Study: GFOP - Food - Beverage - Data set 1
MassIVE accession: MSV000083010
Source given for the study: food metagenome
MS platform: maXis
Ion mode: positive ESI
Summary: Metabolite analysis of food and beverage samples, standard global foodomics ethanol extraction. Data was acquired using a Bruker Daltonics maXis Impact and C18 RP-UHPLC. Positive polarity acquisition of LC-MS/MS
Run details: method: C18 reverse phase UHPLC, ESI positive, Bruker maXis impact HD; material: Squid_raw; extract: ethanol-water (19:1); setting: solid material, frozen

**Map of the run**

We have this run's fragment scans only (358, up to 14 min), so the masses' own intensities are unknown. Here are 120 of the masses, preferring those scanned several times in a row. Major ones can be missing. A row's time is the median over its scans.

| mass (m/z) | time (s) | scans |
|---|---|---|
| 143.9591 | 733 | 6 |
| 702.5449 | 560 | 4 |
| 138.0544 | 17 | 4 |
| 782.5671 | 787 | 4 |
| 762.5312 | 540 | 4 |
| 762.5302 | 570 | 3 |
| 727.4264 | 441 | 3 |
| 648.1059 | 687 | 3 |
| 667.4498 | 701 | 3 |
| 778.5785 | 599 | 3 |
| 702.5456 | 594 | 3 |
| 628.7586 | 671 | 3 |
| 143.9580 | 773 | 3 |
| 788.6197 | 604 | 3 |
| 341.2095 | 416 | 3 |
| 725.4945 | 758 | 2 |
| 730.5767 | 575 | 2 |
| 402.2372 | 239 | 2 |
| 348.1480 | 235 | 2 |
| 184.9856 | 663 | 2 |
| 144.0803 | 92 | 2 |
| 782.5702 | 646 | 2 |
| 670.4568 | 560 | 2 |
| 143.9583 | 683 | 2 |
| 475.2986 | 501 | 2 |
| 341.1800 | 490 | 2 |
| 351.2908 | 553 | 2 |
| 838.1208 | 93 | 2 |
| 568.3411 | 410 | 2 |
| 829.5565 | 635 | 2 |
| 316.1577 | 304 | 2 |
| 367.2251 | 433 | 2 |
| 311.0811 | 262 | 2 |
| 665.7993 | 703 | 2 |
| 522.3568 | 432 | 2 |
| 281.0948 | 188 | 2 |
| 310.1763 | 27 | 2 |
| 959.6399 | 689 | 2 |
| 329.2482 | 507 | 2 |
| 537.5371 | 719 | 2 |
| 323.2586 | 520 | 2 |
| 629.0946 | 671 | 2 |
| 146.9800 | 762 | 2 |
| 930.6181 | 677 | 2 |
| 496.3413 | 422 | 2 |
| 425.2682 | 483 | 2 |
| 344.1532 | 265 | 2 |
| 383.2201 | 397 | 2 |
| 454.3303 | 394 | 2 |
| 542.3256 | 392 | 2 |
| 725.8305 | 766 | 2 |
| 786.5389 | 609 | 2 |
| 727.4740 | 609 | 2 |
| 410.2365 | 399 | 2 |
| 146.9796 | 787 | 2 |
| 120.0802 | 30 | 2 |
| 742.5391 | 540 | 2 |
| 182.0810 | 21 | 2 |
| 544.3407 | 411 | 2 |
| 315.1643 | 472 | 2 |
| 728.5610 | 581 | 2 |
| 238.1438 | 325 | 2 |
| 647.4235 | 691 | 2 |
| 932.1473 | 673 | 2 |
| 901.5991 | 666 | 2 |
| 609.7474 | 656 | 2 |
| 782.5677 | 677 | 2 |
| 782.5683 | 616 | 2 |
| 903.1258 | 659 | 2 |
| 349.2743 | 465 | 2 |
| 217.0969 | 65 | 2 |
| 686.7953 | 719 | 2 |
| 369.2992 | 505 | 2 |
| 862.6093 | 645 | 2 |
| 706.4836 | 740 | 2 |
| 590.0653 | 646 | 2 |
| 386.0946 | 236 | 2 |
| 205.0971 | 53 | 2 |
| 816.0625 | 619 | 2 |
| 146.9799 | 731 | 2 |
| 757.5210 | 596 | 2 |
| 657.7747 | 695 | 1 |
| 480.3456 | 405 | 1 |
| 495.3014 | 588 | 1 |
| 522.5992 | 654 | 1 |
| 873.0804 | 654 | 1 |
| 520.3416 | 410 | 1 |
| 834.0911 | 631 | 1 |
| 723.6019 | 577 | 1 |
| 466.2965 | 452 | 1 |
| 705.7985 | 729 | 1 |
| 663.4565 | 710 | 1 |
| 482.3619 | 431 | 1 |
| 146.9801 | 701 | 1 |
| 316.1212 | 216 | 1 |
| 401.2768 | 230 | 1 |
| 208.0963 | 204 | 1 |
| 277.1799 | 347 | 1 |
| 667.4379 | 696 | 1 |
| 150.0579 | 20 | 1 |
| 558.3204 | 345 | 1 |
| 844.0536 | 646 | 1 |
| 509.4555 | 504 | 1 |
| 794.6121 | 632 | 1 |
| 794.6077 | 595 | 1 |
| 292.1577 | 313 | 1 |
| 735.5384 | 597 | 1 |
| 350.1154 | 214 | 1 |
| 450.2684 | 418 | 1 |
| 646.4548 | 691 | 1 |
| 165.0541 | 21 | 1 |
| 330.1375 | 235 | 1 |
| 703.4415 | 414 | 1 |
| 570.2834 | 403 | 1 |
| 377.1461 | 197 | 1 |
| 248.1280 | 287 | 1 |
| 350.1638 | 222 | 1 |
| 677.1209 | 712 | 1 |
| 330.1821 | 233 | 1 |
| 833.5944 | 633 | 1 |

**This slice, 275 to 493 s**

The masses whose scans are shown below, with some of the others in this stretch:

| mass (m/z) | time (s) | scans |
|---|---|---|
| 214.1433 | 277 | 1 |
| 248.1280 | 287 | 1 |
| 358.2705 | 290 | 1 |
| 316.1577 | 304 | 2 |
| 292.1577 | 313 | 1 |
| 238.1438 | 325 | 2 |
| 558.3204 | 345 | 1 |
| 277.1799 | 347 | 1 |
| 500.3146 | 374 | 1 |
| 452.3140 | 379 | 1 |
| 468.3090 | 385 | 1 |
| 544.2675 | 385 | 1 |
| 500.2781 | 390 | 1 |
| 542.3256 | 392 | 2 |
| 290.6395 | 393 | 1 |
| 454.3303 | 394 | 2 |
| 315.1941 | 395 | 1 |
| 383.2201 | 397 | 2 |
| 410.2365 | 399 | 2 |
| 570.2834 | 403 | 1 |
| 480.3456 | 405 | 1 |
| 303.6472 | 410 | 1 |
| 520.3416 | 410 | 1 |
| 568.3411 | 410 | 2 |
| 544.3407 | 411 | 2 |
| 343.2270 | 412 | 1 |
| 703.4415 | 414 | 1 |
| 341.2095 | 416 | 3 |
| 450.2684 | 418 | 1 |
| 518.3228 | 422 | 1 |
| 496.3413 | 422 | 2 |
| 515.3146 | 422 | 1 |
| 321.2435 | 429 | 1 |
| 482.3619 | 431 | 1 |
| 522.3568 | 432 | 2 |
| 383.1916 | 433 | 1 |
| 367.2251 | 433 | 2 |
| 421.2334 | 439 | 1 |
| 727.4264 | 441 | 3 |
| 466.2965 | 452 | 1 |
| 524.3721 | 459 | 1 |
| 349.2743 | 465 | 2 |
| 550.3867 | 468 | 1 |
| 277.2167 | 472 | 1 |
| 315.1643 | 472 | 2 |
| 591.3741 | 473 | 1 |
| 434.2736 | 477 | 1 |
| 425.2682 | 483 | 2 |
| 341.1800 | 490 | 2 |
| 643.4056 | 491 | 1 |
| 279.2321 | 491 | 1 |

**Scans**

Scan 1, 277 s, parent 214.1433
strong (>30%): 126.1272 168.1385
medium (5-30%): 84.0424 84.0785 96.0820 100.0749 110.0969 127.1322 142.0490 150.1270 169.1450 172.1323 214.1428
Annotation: Ion C11H20NO3+, likely [M+H]+ of C11H19NO3; structure open. Estimated probability 0.93. Class: Carboxylic acids and derivatives.
Peak assignments:
m/z 100.0749 C5H10NO+
m/z 110.0969 C7H12N+
m/z 126.1272 C8H16N+
m/z 142.0490 C6H8NO3+
m/z 150.1270 C10H16N+
m/z 168.1385 C10H18NO+
m/z 172.1323 C9H18NO2+
m/z 214.1428 C11H20NO3+ precursor
Possible structures for C11H19NO3 [M+H]+ (probability):
4-methyl-2-[[(Z)-4-oxopent-2-en-2-yl]amino]pentanoic acid, CC(=O)C=C(C)NC(CC(C)C)C(=O)O: 30%
CCC(C)C(NC(C)=CC(C)=O)C(=O)O (in silico): 3%
not listed: 67%

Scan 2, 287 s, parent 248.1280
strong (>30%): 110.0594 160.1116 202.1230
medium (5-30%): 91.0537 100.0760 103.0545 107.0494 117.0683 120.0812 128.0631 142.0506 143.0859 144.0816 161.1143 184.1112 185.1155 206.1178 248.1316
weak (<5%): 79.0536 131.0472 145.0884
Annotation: Ion C14H18NO3+, likely [M+H]+ of C14H17NO3; structure open. Estimated probability 0.95. Class: Carboxylic acids and derivatives.
Peak assignments:
m/z 79.0536 C6H7+
m/z 91.0537 C7H7+
m/z 100.0760 C5H10NO+
m/z 103.0545 C8H7+
m/z 107.0494 C7H7O+
m/z 110.0594 C6H8NO+
m/z 120.0812 C8H10N+
m/z 142.0506 C6H8NO3+
m/z 143.0859 C11H11+
m/z 160.1116 C11H14N+
m/z 184.1112 C13H14N+
m/z 202.1230 C13H16NO+
m/z 206.1178 C12H16NO2+
Possible structures for C14H17NO3 [M+H]+ (probability):
2-(4-oxopent-2-en-2-ylamino)-3-phenylpropanoic acid, CC(=O)C=C(C)NC(Cc1ccccc1)C(=O)O: 44%
not listed: 56%

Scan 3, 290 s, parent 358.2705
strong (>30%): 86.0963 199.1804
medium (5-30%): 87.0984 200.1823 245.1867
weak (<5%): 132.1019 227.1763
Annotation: Ion C18H36N3O4+, likely [M+H]+ of C18H35N3O4; structure open. Estimated probability 0.98.
Peak assignments:
m/z 86.0963 C5H12N+
m/z 132.1019 C6H14NO2+
m/z 199.1804 C11H23N2O+
m/z 227.1763 C12H23N2O2+
m/z 245.1867 C12H25N2O3+
Possible structures for C18H35N3O4 [M+H]+ (probability):
Leu-leu-leu, CC(C)CC(N)C(=O)NC(CC(C)C)C(=O)NC(CC(C)C)C(=O)O: 15%
Ile-Ile-Ile, CCC(C)C(N)C(=O)NC(C(=O)NC(C(=O)O)C(C)CC)C(C)CC: 4%
not listed: 81%

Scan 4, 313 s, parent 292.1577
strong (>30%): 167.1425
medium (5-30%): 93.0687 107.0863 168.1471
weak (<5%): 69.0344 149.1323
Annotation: Tentative formulas, best first: C13H26NO4S+, score 0.73. Top candidate: [M+H]+ of C13H25NO4S. Assuming C13H26NO4S+: fragment formulas: 167.1425 C11H19O+, 149.1323 C11H17+, 107.0863 C8H11+, 93.0687 C7H9+. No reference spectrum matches.

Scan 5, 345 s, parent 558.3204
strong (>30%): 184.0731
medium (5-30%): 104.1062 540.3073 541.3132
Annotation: Tentatively the lipid LPC 20:5;O (C28H48NO8P, [M+H]+). Estimated probability 0.77.
Peak assignments:
m/z 104.1062 C5H14NO+
m/z 184.0731 C5H15NO4P+
m/z 540.3073 C28H47NO7P+

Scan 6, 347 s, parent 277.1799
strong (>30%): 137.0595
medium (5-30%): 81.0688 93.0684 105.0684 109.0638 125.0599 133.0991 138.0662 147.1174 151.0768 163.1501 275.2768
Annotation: The ion is C17H25O3+. Estimated probability 1.00.
Peak assignments:
m/z 81.0688 C6H9+
m/z 109.0638 C7H9O+
m/z 125.0599 C7H9O2+
m/z 137.0595 C8H9O2+
m/z 147.1174 C11H15+

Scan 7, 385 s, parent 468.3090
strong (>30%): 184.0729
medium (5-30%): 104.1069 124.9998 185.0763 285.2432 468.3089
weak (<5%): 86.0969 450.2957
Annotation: Fragments are those of a lysophosphatidylcholine. Mass fits LPC 14:0, C22H46NO7P, as [M+H]+.
Peak assignments:
m/z 86.0969 C5H12N+
m/z 104.1069 C5H14NO+
m/z 124.9998 C2H6O4P+
m/z 184.0729 C5H15NO4P+
m/z 285.2432 C17H33O3+
m/z 450.2957 C22H45NO6P+
m/z 468.3089 C22H47NO7P+ precursor

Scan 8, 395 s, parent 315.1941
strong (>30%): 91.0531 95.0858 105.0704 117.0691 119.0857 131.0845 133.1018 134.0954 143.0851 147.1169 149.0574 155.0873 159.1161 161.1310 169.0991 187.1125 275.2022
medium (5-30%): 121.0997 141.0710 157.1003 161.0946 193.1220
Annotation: The ion is C18H28NaO3+. This ion alone may not settle the call. Estimated probability 0.90.
Peak assignments:
m/z 91.0531 C7H7+
m/z 95.0858 C7H11+
m/z 105.0704 C8H9+
m/z 117.0691 C9H9+
m/z 119.0857 C9H11+
m/z 131.0845 C10H11+
m/z 133.1018 C10H13+
m/z 143.0851 C11H11+
m/z 147.1169 C11H15+
m/z 149.0574 C7H10NaO2+
m/z 157.1003 C12H13+
m/z 159.1161 C12H15+
m/z 187.1125 C13H15O+
m/z 193.1220 C12H17O2+

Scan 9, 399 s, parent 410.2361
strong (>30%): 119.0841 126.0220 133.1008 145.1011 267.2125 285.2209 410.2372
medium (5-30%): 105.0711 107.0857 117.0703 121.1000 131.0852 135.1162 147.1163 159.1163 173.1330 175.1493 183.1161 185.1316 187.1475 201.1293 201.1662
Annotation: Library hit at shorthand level: FA 20:5 amide of taurine | C22H35NO4S | [M+H]+.
Peak assignments:
m/z 107.0857 C8H11+
m/z 117.0703 C9H9+
m/z 121.1000 C9H13+
m/z 126.0220 C2H8NO3S+
m/z 131.0852 C10H11+
m/z 133.1008 C10H13+
m/z 135.1162 C10H15+
m/z 145.1011 C11H13+
m/z 147.1163 C11H15+
m/z 159.1163 C12H15+
m/z 173.1330 C13H17+
m/z 183.1161 C14H15+
m/z 185.1316 C14H17+
m/z 187.1475 C14H19+
m/z 201.1293 C11H21OS+
m/z 201.1662 C12H25S+
m/z 267.2125 C17H31S+
m/z 285.2209 C20H29O+
m/z 410.2372 C22H36NO4S+ precursor

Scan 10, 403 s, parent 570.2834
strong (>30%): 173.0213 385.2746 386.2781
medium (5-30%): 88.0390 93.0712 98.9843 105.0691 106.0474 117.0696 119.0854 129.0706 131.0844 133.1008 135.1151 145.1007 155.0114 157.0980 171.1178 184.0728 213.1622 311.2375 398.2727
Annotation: Probably LPS 22:6, C28H44NO9P, as [M+H]+. Estimated probability 0.79.
Peak assignments:
m/z 88.0390 C3H6NO2+
m/z 98.9843 H4O4P+
m/z 105.0691 C8H9+
m/z 117.0696 C9H9+
m/z 119.0854 C9H11+
m/z 129.0706 C10H9+
m/z 131.0844 C10H11+
m/z 133.1008 C10H13+
m/z 145.1007 C11H13+
m/z 173.0213 C3H10O6P+
m/z 184.0728 C5H15NO4P+
m/z 213.1622 C16H21+
m/z 311.2375 C22H31O+
m/z 385.2746 C25H37O3+

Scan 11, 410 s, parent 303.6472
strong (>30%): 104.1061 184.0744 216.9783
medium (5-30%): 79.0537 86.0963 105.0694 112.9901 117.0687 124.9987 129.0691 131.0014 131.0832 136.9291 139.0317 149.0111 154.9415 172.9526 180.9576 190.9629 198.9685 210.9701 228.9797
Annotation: By mass alone: 86.0963 C5H12N+, 79.0537 C6H7+. Formula: undetermined. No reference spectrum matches.

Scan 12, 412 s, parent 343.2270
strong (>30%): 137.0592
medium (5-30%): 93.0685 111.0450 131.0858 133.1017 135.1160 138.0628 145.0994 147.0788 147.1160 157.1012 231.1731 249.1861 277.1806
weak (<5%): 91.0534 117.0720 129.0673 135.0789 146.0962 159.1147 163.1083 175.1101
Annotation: The ion is C22H31O3+. Estimated probability 1.00.
Peak assignments:
m/z 91.0534 C7H7+
m/z 131.0858 C10H11+
m/z 133.1017 C10H13+
m/z 135.1160 C10H15+
m/z 137.0592 C8H9O2+
m/z 147.1160 C11H15+
m/z 157.1012 C12H13+
m/z 231.1731 C16H23O+
m/z 277.1806 C17H25O3+
Possible structures for C22H30O3 [M+H]+ (probability):
C=CCC=CCC=CCCCCCCCc1cccc(O)c1C(=O)O: 12%
not listed: 88%

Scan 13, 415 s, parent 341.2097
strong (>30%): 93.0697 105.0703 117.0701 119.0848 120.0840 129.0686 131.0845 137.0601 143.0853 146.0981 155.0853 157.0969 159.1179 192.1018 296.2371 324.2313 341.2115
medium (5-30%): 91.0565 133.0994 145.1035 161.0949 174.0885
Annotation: Best ion formula, uncertain: C20H30NaO3+. A better scan would help confirm this. Estimated probability 0.68.
Peak assignments:
m/z 93.0697 C7H9+
m/z 105.0703 C8H9+
m/z 117.0701 C9H9+
m/z 119.0848 C9H11+
m/z 129.0686 C10H9+
m/z 131.0845 C10H11+
m/z 137.0601 C8H9O2+
m/z 143.0853 C11H11+
m/z 155.0853 C12H11+
m/z 161.0949 C11H13O+
m/z 341.2115 C20H30NaO3+ precursor

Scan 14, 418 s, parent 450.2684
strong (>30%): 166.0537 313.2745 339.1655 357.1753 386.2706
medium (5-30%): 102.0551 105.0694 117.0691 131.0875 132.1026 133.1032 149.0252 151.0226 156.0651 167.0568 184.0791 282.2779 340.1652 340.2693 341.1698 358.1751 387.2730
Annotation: Best ion formula, uncertain: C25H40NO4S+.

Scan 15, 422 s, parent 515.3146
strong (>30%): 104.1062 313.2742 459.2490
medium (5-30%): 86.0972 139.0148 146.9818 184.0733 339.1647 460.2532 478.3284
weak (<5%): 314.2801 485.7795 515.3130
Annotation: Precursor loses C4H8 to 459.2490. By mass alone: 104.1062 C5H14NO+, 86.0972 C5H12N+. Formula: undetermined. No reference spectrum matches.

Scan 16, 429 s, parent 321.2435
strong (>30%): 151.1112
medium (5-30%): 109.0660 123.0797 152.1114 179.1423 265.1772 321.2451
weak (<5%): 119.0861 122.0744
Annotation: Ion C20H33O3+, likely [M+H]+ of C20H32O3; structure open. Estimated probability 0.86.
Peak assignments:
m/z 119.0861 C9H11+
m/z 123.0797 C8H11O+
m/z 151.1112 C10H15O+
m/z 179.1423 C12H19O+
m/z 321.2451 C20H33O3+ precursor
Possible structures for C20H32O3 [M+H]+ (probability):
11-(3,4-dimethyl-5-propylfuran-2-yl)undec-10-enoic acid, CCCc1oc(C=CCCCCCCCCC(=O)O)c(C)c1C: 57%
not listed: 43%

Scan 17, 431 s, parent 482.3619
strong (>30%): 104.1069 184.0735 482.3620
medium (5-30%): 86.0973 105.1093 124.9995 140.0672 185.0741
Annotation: Probably LPC O-16:0, C24H52NO6P, as [M+H]+. Estimated probability 0.74.
Peak assignments:
m/z 104.1069 C5H14NO+
m/z 124.9995 C2H6O4P+
m/z 184.0735 C5H15NO4P+
m/z 482.3620 C24H53NO6P+ precursor

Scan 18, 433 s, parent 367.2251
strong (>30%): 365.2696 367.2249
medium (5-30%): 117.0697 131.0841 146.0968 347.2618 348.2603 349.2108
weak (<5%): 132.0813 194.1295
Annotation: Best ion formula, uncertain: C17H36O6P+. The call may need more than this one scan. Some main peaks are unassigned, so the spectrum may be mixed.

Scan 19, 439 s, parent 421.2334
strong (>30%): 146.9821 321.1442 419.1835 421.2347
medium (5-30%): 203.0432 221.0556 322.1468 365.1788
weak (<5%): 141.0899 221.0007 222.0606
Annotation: Ion C18H39NaO7P+, likely [M+Na]+ of C18H39O7P; structure open. Estimated probability 0.96.
Peak assignments:
m/z 141.0899 C8H13O2+
m/z 146.9821 C2H5NaO4P+
m/z 203.0432 C6H13NaO4P+
m/z 321.1442 C12H27NaO6P+
m/z 421.2347 C18H39NaO7P+ precursor
Possible structures for C18H39O7P [M+Na]+ (probability):
Tri(butoxyethyl)phosphate, CCCCOCCOP(=O)(OCCOCCCC)OCCOCCCC: 17%
not listed: 83%

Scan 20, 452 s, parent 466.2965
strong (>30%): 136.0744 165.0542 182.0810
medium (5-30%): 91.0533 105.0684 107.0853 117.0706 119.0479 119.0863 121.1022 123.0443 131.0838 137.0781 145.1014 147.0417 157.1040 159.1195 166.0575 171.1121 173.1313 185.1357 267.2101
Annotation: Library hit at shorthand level: FA 20:5 amide of tyrosine | C29H39NO4 | [M+H]+.
Peak assignments:
m/z 91.0533 C7H7+
m/z 107.0853 C8H11+
m/z 117.0706 C9H9+
m/z 119.0479 C8H7O+
m/z 119.0863 C9H11+
m/z 123.0443 C7H7O2+
m/z 136.0744 C8H10NO+
m/z 145.1014 C11H13+
m/z 165.0542 C9H9O3+
m/z 173.1313 C13H17+
m/z 182.0810 C9H12NO3+
m/z 267.2101 C20H27+

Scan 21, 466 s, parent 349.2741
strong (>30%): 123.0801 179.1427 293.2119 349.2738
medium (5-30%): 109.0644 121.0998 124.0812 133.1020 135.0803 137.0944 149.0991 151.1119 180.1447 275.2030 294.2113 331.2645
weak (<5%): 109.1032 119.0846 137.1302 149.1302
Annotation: Ion C22H37O3+, likely [M+H]+ of C22H36O3; structure open. Estimated probability 0.80.
Peak assignments:
m/z 109.0644 C7H9O+
m/z 119.0846 C9H11+
m/z 123.0801 C8H11O+
m/z 135.0803 C9H11O+
m/z 151.1119 C10H15O+
m/z 179.1427 C12H19O+
m/z 293.2119 C18H29O3+
m/z 331.2645 C22H35O2+
m/z 349.2738 C22H37O3+ precursor
Possible structures for C22H36O3 [M+H]+ (probability):
CCCC=Cc1oc(CCCCCCCCCCC(=O)O)c(C)c1C: 40%
not listed: 60%

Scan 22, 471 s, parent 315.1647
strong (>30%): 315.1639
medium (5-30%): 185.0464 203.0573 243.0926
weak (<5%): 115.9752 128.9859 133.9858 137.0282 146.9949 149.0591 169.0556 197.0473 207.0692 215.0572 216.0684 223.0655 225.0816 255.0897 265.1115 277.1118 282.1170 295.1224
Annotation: Formula: undetermined. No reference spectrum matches.

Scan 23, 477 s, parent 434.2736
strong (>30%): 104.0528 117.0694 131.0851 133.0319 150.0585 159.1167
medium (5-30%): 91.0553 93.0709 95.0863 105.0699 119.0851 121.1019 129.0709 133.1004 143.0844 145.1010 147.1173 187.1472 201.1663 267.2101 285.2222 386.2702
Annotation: FA 20:5 amide of methionine, C25H39NO3S, [M+H]+ (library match).
Peak assignments:
m/z 95.0863 C7H11+
m/z 104.0528 C4H10NS+
m/z 105.0699 C8H9+
m/z 117.0694 C9H9+
m/z 119.0851 C9H11+
m/z 121.1019 C9H13+
m/z 131.0851 C10H11+
m/z 133.0319 C5H9O2S+
m/z 133.1004 C10H13+
m/z 143.0844 C11H11+
m/z 145.1010 C11H13+
m/z 147.1173 C11H15+
m/z 150.0585 C5H12NO2S+
m/z 159.1167 C12H15+
m/z 187.1472 C14H19+
m/z 201.1663 C12H25S+
m/z 267.2101 C20H27+

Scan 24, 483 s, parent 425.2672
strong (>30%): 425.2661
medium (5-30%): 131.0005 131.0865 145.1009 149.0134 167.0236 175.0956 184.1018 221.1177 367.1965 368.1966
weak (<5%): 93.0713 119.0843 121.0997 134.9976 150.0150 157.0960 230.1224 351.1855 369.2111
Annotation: Best ion formula, uncertain: C25H38NaO4+. This ion alone may not settle the call.

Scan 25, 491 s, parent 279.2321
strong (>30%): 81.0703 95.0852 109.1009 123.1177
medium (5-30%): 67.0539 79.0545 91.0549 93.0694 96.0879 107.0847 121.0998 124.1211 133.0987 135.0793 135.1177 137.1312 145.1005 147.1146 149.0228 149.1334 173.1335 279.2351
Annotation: Probably FA 18:3, C18H30O2, as [M+H]+. Estimated probability 0.80.
Peak assignments:
m/z 67.0539 C5H7+
m/z 79.0545 C6H7+
m/z 81.0703 C6H9+
m/z 91.0549 C7H7+
m/z 93.0694 C7H9+
m/z 95.0852 C7H11+
m/z 107.0847 C8H11+
m/z 109.1009 C8H13+
m/z 135.0793 C9H11O+
m/z 137.1312 C10H17+
m/z 145.1005 C11H13+

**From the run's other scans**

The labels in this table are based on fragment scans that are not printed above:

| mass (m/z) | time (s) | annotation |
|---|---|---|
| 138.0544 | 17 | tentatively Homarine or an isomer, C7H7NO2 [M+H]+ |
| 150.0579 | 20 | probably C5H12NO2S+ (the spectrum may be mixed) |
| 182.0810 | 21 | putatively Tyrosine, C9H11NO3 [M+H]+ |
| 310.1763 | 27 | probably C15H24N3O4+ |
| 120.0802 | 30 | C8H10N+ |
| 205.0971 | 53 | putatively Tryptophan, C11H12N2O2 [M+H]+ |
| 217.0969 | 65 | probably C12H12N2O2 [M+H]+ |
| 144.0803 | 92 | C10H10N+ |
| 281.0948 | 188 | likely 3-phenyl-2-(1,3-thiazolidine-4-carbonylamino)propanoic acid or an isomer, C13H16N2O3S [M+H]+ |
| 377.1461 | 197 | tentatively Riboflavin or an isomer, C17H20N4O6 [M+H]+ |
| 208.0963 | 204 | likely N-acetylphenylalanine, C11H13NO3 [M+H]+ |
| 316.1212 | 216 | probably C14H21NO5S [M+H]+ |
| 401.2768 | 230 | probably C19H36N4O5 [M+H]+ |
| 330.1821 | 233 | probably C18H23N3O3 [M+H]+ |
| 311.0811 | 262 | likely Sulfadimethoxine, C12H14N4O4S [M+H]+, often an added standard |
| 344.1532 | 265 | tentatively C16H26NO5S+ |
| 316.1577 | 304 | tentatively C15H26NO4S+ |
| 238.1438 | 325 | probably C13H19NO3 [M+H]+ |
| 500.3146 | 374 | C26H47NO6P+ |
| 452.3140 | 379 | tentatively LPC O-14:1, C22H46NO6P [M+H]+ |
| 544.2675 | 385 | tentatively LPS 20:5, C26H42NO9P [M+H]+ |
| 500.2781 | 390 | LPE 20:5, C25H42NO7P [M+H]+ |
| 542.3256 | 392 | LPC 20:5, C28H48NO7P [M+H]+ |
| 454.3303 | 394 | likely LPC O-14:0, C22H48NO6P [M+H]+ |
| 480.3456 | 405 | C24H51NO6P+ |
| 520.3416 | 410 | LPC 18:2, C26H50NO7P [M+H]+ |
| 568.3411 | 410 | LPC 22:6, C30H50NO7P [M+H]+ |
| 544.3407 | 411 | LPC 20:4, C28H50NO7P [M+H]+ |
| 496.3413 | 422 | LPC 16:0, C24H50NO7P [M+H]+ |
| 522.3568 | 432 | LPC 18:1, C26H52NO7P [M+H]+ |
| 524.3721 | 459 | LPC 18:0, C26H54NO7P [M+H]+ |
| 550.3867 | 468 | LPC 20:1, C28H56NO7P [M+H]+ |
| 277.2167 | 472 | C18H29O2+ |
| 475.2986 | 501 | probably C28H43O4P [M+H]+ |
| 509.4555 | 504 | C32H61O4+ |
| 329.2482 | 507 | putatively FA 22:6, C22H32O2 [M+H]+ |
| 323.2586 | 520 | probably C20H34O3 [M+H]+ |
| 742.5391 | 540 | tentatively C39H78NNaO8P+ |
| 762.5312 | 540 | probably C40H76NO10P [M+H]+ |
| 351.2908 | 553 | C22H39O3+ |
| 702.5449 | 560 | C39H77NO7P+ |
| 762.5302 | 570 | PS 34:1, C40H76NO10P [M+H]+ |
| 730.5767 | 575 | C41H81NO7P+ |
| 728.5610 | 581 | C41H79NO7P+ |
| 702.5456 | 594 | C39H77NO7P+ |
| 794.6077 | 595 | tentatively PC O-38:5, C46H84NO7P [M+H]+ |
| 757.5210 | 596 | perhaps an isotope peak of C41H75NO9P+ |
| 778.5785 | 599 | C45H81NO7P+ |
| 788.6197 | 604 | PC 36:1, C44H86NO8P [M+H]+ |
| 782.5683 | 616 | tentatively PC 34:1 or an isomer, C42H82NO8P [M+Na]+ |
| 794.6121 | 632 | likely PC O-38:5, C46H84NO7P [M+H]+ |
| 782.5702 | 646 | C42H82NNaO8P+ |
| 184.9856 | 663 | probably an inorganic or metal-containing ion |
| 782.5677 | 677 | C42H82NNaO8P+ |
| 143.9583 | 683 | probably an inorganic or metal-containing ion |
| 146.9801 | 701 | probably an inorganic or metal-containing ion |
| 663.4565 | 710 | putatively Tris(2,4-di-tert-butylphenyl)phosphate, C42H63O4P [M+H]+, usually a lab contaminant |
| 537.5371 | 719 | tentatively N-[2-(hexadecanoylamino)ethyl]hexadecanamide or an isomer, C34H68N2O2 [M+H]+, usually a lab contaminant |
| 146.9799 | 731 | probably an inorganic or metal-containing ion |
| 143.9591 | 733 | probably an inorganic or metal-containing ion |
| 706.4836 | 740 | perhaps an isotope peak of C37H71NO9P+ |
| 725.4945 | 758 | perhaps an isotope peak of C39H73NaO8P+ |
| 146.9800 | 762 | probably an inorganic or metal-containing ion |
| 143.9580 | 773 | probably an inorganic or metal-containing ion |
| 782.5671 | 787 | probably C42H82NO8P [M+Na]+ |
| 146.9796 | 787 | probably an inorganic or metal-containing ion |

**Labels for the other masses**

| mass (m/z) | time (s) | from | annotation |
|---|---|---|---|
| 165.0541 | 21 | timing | probably [M+H-NH3]+ of the molecule that gives 182.0810 (putatively Tyrosine) |
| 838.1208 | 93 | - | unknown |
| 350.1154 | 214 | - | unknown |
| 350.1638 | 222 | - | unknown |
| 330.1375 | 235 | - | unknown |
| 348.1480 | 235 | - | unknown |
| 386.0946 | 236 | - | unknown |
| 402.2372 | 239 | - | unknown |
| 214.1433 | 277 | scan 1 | probably C11H19NO3 [M+H]+ |
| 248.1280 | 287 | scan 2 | probably C14H17NO3 [M+H]+ |
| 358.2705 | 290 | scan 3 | probably C18H35N3O4 [M+H]+ |
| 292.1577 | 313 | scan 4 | unknown |
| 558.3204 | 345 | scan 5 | tentatively LPC 20:5;O, C28H48NO8P [M+H]+ |
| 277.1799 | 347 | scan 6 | C17H25O3+ |
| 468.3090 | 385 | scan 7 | LPC 14:0, C22H46NO7P [M+H]+ |
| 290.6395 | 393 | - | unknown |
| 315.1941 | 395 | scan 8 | probably C18H28NaO3+ |
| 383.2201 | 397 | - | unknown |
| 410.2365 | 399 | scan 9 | putatively FA 20:5 amide of taurine, C22H35NO4S [M+H]+ |
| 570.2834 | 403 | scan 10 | likely LPS 22:6, C28H44NO9P [M+H]+ |
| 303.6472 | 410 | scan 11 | unknown |
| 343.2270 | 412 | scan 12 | C22H31O3+ |
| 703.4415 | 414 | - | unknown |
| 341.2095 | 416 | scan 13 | tentatively C20H30NaO3+ |
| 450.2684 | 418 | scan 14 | tentatively C25H40NO4S+ |
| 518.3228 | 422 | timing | probably [M+Na]+ of the molecule that gives 496.3413 (LPC 16:0) |
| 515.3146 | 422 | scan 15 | unknown |
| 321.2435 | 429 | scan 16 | probably C20H32O3 [M+H]+ |
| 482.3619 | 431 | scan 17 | likely LPC O-16:0, C24H52NO6P [M+H]+ |
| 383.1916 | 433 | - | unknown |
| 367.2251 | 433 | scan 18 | tentatively C17H36O6P+ (the spectrum may be mixed) |
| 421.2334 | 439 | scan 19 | probably C18H39O7P [M+Na]+ |
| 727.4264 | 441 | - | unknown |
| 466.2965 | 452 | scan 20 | putatively FA 20:5 amide of tyrosine, C29H39NO4 [M+H]+ |
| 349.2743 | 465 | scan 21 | probably C22H36O3 [M+H]+ |
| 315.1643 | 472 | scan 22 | unknown |
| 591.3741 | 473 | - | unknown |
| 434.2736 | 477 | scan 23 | putatively FA 20:5 amide of methionine, C25H39NO3S [M+H]+ |
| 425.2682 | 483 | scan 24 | tentatively C25H38NaO4+ |
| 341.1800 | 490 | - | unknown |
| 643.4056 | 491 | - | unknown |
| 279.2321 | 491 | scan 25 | likely FA 18:3, C18H30O2 [M+H]+ |
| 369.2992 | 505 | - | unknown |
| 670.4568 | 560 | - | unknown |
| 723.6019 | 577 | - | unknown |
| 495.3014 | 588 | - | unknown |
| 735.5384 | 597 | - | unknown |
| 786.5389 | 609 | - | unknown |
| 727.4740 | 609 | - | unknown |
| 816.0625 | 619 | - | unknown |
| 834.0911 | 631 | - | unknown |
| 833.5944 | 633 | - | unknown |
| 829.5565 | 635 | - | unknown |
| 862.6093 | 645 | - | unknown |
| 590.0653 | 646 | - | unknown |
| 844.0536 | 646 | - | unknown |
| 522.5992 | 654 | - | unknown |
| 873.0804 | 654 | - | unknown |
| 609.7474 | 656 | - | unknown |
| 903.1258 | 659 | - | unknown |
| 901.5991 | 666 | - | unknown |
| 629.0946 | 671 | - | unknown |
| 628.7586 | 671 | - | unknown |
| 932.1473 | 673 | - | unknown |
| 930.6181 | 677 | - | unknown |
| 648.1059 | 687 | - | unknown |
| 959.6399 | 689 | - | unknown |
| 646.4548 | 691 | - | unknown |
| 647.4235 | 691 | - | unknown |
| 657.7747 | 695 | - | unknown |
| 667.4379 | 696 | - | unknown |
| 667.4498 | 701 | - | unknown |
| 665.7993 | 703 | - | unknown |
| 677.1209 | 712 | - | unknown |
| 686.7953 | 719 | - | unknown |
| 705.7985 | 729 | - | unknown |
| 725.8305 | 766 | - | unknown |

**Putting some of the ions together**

- At 21 s, 2 masses probably come from one molecule, putatively Tyrosine (C9H11NO3): 182.0810 [M+H]+ and 165.0541 [M+H-NH3]+.
- At 422 s, 2 masses probably come from one molecule, LPC 16:0 (C24H50NO7P): 496.3413 [M+H]+ and 518.3228 [M+Na]+.